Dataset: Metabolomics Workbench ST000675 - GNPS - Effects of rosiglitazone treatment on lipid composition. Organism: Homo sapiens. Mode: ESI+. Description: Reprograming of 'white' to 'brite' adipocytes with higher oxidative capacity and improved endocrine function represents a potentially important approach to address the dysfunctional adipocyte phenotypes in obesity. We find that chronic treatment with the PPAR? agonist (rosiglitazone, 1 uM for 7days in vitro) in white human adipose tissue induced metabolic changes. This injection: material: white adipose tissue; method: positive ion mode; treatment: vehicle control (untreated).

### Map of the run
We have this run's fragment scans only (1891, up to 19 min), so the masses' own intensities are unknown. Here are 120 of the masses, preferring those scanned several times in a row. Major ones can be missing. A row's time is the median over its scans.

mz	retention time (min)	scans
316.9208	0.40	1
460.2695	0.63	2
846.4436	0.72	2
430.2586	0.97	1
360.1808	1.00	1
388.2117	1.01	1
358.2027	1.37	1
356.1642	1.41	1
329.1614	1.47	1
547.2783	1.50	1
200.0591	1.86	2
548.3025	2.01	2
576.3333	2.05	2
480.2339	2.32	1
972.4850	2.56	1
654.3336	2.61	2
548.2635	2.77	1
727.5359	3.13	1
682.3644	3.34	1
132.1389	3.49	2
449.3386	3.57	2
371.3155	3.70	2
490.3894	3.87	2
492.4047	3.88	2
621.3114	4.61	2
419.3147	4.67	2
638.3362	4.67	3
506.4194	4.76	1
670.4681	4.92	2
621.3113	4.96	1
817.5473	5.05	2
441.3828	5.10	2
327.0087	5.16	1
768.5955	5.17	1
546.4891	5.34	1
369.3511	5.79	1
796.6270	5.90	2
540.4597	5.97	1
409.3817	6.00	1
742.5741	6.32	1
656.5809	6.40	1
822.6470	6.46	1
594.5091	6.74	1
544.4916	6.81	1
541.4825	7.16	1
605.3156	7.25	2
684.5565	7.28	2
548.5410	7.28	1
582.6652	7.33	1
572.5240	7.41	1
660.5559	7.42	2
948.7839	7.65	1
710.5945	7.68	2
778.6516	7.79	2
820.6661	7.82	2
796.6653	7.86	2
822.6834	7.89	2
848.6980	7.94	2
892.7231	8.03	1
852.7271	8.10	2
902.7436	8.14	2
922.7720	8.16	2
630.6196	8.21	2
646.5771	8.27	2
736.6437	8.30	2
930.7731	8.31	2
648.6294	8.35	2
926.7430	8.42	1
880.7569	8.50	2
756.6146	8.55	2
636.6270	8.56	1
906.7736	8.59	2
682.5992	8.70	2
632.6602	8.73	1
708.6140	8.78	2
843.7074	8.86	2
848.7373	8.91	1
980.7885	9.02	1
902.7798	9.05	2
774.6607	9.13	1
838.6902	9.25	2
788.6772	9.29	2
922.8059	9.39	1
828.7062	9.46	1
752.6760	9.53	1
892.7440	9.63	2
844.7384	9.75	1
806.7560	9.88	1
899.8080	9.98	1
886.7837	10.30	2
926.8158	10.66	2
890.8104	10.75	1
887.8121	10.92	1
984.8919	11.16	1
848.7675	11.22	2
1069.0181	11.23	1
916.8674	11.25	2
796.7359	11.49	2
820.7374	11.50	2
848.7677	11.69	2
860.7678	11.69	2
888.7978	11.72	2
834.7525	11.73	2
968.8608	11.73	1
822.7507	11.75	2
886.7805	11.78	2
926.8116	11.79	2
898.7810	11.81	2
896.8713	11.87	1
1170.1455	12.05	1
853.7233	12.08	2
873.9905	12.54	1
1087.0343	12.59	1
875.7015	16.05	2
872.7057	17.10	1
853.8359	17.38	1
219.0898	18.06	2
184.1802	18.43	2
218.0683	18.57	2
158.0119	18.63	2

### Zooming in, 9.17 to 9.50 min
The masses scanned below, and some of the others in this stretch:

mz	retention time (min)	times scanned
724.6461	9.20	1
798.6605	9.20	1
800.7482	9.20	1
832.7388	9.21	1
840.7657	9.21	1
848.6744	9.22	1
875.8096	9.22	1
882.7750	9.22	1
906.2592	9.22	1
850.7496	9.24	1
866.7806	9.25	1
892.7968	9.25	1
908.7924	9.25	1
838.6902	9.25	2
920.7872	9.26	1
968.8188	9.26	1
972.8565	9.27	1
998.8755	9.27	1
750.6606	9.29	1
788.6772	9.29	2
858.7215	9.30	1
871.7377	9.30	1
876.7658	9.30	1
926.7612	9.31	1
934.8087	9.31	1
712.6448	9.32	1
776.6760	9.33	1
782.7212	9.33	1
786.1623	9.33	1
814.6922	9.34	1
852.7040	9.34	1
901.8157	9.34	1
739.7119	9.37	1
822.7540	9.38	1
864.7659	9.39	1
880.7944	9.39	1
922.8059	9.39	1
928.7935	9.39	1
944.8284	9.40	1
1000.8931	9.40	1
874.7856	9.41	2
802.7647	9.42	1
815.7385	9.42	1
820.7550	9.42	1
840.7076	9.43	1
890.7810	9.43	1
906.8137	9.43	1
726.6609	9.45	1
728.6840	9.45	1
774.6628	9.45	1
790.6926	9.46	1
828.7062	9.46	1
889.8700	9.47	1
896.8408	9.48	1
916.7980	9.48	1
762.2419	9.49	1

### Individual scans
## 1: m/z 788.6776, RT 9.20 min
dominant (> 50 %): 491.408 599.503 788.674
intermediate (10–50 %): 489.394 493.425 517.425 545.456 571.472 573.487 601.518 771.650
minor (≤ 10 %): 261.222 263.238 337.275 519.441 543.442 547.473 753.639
triacylglycerol; TG 46:4; C49H86O6; [M+NH4]+. Sum composition; the individual chains are not resolved.
Peak assignments: 263.238 = C18H31O+; 489.394 = C31H53O4+; 491.408 = C31H55O4+; 493.425 = C31H57O4+; 517.425 = C33H57O4+; 519.441 = C33H59O4+; 543.442 = C35H59O4+; 545.456 = C35H61O4+; 571.472 = C37H63O4+; 573.487 = C37H65O4+; 599.503 = C39H67O4+ loss of C10H23NO2; 601.518 = C39H69O4+ loss of C10H21NO2; 753.639 = C49H85O5+ loss of H2O + NH3; 771.650 = C49H87O6+ loss of NH3; 788.674 = C49H90NO6+ precursor

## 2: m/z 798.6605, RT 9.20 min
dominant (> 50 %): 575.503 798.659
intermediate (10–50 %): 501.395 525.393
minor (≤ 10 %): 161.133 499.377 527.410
Ion formula probably C50H88NO6+.
Peak assignments: 161.133 = C12H17+; 501.395 = C32H53O4+; 525.393 = C34H53O4+; 527.410 = C34H55O4+; 575.503 = C37H67O4+; 798.659 = C50H88NO6+ precursor

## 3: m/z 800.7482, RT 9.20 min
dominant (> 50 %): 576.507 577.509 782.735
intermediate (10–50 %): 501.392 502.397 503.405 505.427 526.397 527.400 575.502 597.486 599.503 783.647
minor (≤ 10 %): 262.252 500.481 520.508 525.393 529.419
Likely formula C52H97NO4 ([M+H]+, ion C52H98NO4+). This scan alone may not settle the call. Confidence 0.74.
Peak assignments: 262.252 = C18H32N+; 500.481 = C34H62NO+; 503.405 = C32H55O4+; 505.427 = C32H57O4+; 520.508 = C34H66NO2+; 575.502 = C37H67O4+; 782.735 = C52H96NO3+ loss of H2O
Possible structures for C52H97NO4 [M+H]+ (probability): CCCCCC=CCC=CCCCCCCCC(=O)OCC(NC(=O)CCCCCCCCCCCCCCC)C(O)C=CCCCCCCCCCCCCC (in silico) (13%); other (87%)

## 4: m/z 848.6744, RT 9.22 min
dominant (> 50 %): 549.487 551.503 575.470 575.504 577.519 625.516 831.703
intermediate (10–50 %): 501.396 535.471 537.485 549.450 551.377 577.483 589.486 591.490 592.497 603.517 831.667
Ion formula probably C54H90NO6+. Confidence 0.55.
Peak assignments: 501.396 = C32H53O4+; 535.471 = C34H63O4+; 537.485 = C34H65O4+; 549.450 = C34H61O5+; 549.487 = C35H65O4+; 551.377 = C35H51O5+; 551.503 = C35H67O4+; 575.470 = C36H63O5+; 575.504 = C37H67O4+; 577.483 = C36H65O5+; 577.519 = C37H69O4+; 589.486 = C37H65O5+; 592.497 = C36H66NO5+; 603.517 = C42H67O2+; 625.516 = C41H69O4+

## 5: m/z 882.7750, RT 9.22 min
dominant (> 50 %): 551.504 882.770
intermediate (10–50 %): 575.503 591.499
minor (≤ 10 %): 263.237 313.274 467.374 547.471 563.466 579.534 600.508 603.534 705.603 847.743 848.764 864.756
Ion formula probably C53H104NO8+.

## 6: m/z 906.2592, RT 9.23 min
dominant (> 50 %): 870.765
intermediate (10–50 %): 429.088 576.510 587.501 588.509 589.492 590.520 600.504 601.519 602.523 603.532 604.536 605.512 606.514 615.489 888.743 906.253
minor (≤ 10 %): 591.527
Reads as siloxane background ion. This scan alone may not settle the call. Confidence 0.93.

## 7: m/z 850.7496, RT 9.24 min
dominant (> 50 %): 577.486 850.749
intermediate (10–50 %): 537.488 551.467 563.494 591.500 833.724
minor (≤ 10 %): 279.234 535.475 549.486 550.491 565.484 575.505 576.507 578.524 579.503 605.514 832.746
Ion formula probably C52H100NO7+.
Peak assignments: 535.475 = C34H63O4+; 537.488 = C34H65O4+; 549.486 = C35H65O4+; 551.467 = C34H63O5+; 563.494 = C32H67O7+; 565.484 = C35H65O5+; 575.505 = C37H67O4+; 577.486 = C36H65O5+; 579.503 = C36H67O5+; 591.500 = C37H67O5+; 605.514 = C38H69O5+; 833.724 = C52H97O7+ loss of NH3; 850.749 = C52H100NO7+ precursor

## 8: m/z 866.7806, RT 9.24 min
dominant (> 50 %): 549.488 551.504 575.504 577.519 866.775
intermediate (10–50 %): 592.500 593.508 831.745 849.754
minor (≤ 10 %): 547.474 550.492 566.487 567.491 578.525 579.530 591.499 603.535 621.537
Ion formula C53H104NO7+; adduct and structure open. Confidence 0.98.
Peak assignments: 549.488 = C35H65O4+; 551.504 = C35H67O4+; 577.519 = C37H69O4+; 579.530 = C37H71O4+; 831.745 = C53H99O6+ loss of H2O + NH3; 849.754 = C53H101O7+ loss of NH3; 866.775 = C53H104NO7+ precursor

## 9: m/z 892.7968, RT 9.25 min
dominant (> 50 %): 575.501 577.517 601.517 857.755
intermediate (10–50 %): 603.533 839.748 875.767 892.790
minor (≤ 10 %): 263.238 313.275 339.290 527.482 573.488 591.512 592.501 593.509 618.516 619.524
Likely formula C55H102O7 ([M+NH4]+, ion C55H106NO7+). Confidence 0.99. Likely class: Glycerolipids.
Peak assignments: 575.501 = C37H67O4+; 577.517 = C37H69O4+; 593.509 = C37H69O5+; 603.533 = C39H71O4+; 619.524 = C39H71O5+; 839.748 = C55H99O5+ loss of 2 H2O + NH3; 857.755 = C55H101O6+ loss of H2O + NH3; 875.767 = C55H103O7+ loss of NH3; 892.790 = C55H106NO7+ precursor

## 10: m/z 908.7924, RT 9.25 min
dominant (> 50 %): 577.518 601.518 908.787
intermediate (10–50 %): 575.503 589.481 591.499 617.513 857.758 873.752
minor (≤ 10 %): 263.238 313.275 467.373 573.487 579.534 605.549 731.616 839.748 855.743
Likely formula C55H102O8 ([M+NH4]+, ion C55H106NO8+). Confidence 0.79. Likely class: Glycerolipids.
Peak assignments: 263.238 = C18H31O+; 313.275 = C19H37O3+; 575.503 = C37H67O4+; 577.518 = C37H69O4+; 579.534 = C37H71O4+; 591.499 = C37H67O5+; 605.549 = C39H73O4+; 855.743 = C55H99O6+ loss of 2 H2O + NH3; 873.752 = C55H101O7+ loss of H2O + NH3; 908.787 = C55H106NO8+ precursor

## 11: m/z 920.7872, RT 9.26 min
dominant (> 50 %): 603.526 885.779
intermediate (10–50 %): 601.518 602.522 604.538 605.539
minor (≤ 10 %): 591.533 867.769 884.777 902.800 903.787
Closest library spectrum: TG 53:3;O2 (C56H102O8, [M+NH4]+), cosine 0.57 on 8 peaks; too weak to name it.

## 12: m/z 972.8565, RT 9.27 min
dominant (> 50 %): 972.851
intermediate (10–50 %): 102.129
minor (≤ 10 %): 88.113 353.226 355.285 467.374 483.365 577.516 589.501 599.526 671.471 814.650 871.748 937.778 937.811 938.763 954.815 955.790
Small ions: 102.129 C6H16N+, 88.113 C5H14N+.

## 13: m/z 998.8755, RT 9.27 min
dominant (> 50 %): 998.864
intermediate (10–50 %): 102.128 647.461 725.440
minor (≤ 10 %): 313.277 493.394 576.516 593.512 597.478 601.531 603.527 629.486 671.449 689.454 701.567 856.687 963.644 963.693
Small ions: 102.128 C6H16N+.

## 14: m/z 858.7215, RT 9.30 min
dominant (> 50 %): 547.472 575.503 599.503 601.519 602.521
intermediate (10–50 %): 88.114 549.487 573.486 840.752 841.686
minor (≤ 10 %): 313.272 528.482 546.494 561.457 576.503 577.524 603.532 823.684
Ion formula probably C53H96NO7+. Confidence 0.70.
Peak assignments: 313.272 = C19H37O3+; 528.482 = C35H62NO2+; 546.494 = C35H64NO3+; 547.472 = C35H63O4+; 549.487 = C35H65O4+; 561.457 = C35H61O5+; 573.486 = C37H65O4+; 575.503 = C37H67O4+; 576.503 = C36H66NO4+; 577.524 = C37H69O4+; 599.503 = C39H67O4+; 601.519 = C39H69O4+; 602.521 = C38H68NO4+; 603.532 = C39H71O4+; 823.684 = C53H91O6+ loss of H2O + NH3; 841.686 = C53H93O7+ loss of NH3

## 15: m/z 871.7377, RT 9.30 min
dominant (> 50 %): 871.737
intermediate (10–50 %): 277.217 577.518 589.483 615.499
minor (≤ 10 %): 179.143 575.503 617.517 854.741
Ion formula probably C53H100NaO7+.
Peak assignments: 615.499 = C37H68NaO5+; 871.737 = C53H100NaO7+ precursor

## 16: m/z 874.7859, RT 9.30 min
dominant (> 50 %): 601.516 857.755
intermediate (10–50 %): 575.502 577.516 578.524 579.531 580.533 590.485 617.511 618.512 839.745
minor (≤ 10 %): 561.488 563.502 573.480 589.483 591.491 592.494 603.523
Ion formula C55H104NO6+; adduct and structure open. Confidence 0.98.
Peak assignments: 561.488 = C36H65O4+; 563.502 = C36H67O4+; 575.502 = C37H67O4+; 577.516 = C37H69O4+; 579.531 = C37H71O4+; 580.533 = C36H70NO4+; 589.483 = C37H65O5+; 590.485 = C36H64NO5+; 592.494 = C36H66NO5+; 601.516 = C39H69O4+; 617.511 = C39H69O5+; 618.512 = C38H68NO5+; 839.745 = C55H99O5+ loss of H2O + NH3; 857.755 = C55H101O6+ loss of NH3

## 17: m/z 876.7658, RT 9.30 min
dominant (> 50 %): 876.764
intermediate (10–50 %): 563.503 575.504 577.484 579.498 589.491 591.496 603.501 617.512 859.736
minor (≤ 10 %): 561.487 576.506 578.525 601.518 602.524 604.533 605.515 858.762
Ion formula C54H102NO7+; adduct and structure open. Confidence 0.95. Likely class: Glycerolipids.
Peak assignments: 561.487 = C36H65O4+; 563.503 = C36H67O4+; 575.504 = C37H67O4+; 577.484 = C36H65O5+; 579.498 = C36H67O5+; 591.496 = C37H67O5+; 601.518 = C39H69O4+; 603.501 = C38H67O5+; 604.533 = C38H70NO4+; 605.515 = C38H69O5+; 617.512 = C39H69O5+; 858.762 = C54H100NO6+ loss of H2O; 859.736 = C54H99O7+ loss of NH3; 876.764 = C54H102NO7+ precursor

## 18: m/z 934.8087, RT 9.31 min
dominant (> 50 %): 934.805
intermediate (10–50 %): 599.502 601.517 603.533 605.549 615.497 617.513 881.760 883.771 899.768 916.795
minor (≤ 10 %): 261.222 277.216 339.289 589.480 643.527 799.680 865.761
Ion formula C57H108NO8+; adduct and structure open. Confidence 0.95.
Peak assignments: 261.222 = C18H29O+; 277.216 = C18H29O2+; 339.289 = C21H39O3+; 589.480 = C37H65O5+; 601.517 = C39H69O4+; 603.533 = C39H71O4+; 605.549 = C39H73O4+; 617.513 = C39H69O5+; 881.760 = C57H101O6+ loss of 2 H2O + NH3; 899.768 = C57H103O7+ loss of H2O + NH3; 916.795 = C57H106NO7+ loss of H2O; 934.805 = C57H108NO8+ precursor

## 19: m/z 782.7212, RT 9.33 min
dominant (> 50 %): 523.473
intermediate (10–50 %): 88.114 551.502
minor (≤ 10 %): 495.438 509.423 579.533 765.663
Ion formula C48H96NO6+; adduct and structure open. Confidence 1.00.
Peak assignments: 523.473 = C33H63O4+; 551.502 = C35H67O4+

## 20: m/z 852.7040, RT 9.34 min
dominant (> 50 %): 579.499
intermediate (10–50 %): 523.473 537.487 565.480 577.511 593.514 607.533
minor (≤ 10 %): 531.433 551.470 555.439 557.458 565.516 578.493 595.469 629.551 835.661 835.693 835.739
Ion formula probably C54H94NO6+. Confidence 0.66.
Peak assignments: 523.473 = C33H63O4+; 537.487 = C34H65O4+; 551.470 = C34H63O5+; 555.439 = C36H59O4+; 557.458 = C36H61O4+; 565.480 = C35H65O5+; 565.516 = C36H69O4+; 578.493 = C39H64NO2+; 579.499 = C36H67O5+; 593.514 = C37H69O5+; 595.469 = C39H63O4+; 607.533 = C38H71O5+

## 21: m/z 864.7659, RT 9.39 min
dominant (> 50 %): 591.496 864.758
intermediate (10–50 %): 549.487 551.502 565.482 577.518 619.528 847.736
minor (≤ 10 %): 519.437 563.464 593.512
Ion formula probably C53H102NO7+.
Peak assignments: 519.437 = C33H59O4+; 549.487 = C35H65O4+; 551.502 = C35H67O4+; 563.464 = C35H63O5+; 565.482 = C35H65O5+; 577.518 = C37H69O4+; 591.496 = C37H67O5+; 593.512 = C37H69O5+; 619.528 = C39H71O5+; 847.736 = C53H99O7+ loss of NH3; 864.758 = C53H102NO7+ precursor

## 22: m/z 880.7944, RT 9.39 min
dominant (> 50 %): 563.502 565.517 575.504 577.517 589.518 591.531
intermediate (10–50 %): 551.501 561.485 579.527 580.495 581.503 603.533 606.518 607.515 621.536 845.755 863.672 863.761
Ion formula probably C54H106NO7+. Confidence 0.80.
Peak assignments: 551.501 = C35H67O4+; 563.502 = C36H67O4+; 565.517 = C36H69O4+; 577.517 = C37H69O4+; 580.495 = C35H66NO5+; 591.531 = C38H71O4+; 845.755 = C54H101O6+ loss of H2O + NH3

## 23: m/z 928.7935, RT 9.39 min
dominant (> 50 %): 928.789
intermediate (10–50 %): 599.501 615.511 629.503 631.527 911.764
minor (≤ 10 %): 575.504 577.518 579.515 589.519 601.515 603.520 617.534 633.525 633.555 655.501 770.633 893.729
Ion formula probably C56H107NNaO7+. Another ion of the same compound would help confirm this. Confidence 0.84.
Peak assignments: 579.515 = C38H68NaO2+; 599.501 = C37H68NaO4+; 617.534 = C36H73O7+; 770.633 = C46H85NNaO6+ loss of C10H22O; 911.764 = C56H104NaO7+ loss of NH3; 928.789 = C56H107NNaO7+ precursor

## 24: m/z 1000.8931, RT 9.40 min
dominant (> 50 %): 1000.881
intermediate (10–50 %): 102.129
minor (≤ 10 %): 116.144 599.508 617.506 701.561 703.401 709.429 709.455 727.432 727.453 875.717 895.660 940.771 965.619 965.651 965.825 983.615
Small ions: 116.144 C7H18N+, 102.129 C6H16N+.

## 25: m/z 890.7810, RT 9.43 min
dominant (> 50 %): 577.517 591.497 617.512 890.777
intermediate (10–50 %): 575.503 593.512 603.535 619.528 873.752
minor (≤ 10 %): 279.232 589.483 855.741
Ion formula probably C55H104NO7+.
Peak assignments: 279.232 = C18H31O2+; 575.503 = C37H67O4+; 577.517 = C37H69O4+; 589.483 = C37H65O5+; 591.497 = C37H67O5+; 593.512 = C37H69O5+; 603.535 = C39H71O4+; 617.512 = C39H69O5+; 619.528 = C39H71O5+; 873.752 = C55H101O7+ loss of NH3; 890.777 = C55H104NO7+ precursor

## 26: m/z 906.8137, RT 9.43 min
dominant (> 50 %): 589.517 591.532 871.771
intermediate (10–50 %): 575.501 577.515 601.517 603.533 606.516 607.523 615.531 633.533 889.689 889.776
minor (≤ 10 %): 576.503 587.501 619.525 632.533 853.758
Ion formula probably C56H108NO7+. Confidence 0.87.
Peak assignments: 575.501 = C37H67O4+; 576.503 = C36H66NO4+; 577.515 = C37H69O4+; 589.517 = C38H69O4+; 591.532 = C38H71O4+; 603.533 = C39H71O4+; 606.516 = C37H68NO5+; 619.525 = C39H71O5+; 853.758 = C56H101O5+ loss of 2 H2O + NH3; 871.771 = C56H103O6+ loss of H2O + NH3

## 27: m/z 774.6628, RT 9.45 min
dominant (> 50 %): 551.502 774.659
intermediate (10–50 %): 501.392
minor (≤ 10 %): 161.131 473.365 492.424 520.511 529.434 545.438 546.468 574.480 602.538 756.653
Likely formula C48H84O6 ([M+NH4]+, ion C48H88NO6+). Confidence 0.93.
Peak assignments: 161.131 = C12H17+; 501.392 = C32H53O4+; 551.502 = C35H67O4+; 756.653 = C48H86NO5+ loss of H2O; 774.659 = C48H88NO6+ precursor

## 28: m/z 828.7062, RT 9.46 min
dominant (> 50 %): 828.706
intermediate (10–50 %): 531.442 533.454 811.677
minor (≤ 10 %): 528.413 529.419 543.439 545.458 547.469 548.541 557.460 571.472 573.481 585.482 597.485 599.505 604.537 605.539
Ion formula C52H94NO6+; adduct and structure open. Confidence 0.95.
Peak assignments: 531.442 = C34H59O4+; 533.454 = C34H61O4+; 543.439 = C35H59O4+; 545.458 = C35H61O4+; 547.469 = C35H63O4+; 548.541 = C36H70NO2+; 557.460 = C36H61O4+; 571.472 = C37H63O4+; 585.482 = C38H65O4+; 597.485 = C39H65O4+; 599.505 = C39H67O4+; 811.677 = C52H91O6+ loss of NH3; 828.706 = C52H94NO6+ precursor

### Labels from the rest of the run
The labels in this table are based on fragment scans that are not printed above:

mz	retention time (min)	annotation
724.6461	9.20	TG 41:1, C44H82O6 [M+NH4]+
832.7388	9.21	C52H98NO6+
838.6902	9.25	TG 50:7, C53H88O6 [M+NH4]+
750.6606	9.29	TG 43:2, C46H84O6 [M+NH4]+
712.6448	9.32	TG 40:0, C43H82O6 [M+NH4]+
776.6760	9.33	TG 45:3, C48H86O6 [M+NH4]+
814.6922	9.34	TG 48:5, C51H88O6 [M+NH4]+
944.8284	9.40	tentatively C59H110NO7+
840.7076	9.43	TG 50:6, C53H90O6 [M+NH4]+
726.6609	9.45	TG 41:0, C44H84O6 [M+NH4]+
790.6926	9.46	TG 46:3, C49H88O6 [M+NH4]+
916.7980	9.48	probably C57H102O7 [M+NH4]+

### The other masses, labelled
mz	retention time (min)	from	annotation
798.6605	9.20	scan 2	tentatively C50H88NO6+
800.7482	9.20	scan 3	probably C52H97NO4 [M+H]+
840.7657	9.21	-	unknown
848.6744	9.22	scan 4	tentatively C54H90NO6+
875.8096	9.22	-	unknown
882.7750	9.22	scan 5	tentatively C53H104NO8+
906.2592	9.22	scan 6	probably a siloxane background ion
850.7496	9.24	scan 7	tentatively C52H100NO7+
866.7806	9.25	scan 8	C53H104NO7+
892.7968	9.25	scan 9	probably C55H102O7 [M+NH4]+
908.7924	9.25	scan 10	probably C55H102O8 [M+NH4]+
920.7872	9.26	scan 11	unknown
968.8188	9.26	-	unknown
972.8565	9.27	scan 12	unknown
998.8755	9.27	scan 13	unknown
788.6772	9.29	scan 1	TG 46:4, C49H86O6 [M+NH4]+
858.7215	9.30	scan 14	tentatively C53H96NO7+
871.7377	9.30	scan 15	tentatively C53H100NaO7+
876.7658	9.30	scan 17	C54H102NO7+
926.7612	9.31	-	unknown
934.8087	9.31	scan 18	C57H108NO8+
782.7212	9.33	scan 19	C48H96NO6+
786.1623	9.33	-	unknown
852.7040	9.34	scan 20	tentatively C54H94NO6+
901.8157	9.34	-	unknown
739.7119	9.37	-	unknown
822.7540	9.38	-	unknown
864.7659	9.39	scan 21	tentatively C53H102NO7+
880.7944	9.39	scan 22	tentatively C54H106NO7+
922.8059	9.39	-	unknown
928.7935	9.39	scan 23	tentatively C56H107NNaO7+
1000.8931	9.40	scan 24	unknown
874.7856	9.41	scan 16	C55H104NO6+
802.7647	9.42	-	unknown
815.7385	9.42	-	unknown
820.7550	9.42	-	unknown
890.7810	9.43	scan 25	tentatively C55H104NO7+
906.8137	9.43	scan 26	tentatively C56H108NO7+
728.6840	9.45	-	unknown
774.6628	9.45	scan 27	probably C48H84O6 [M+NH4]+
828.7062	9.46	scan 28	C52H94NO6+
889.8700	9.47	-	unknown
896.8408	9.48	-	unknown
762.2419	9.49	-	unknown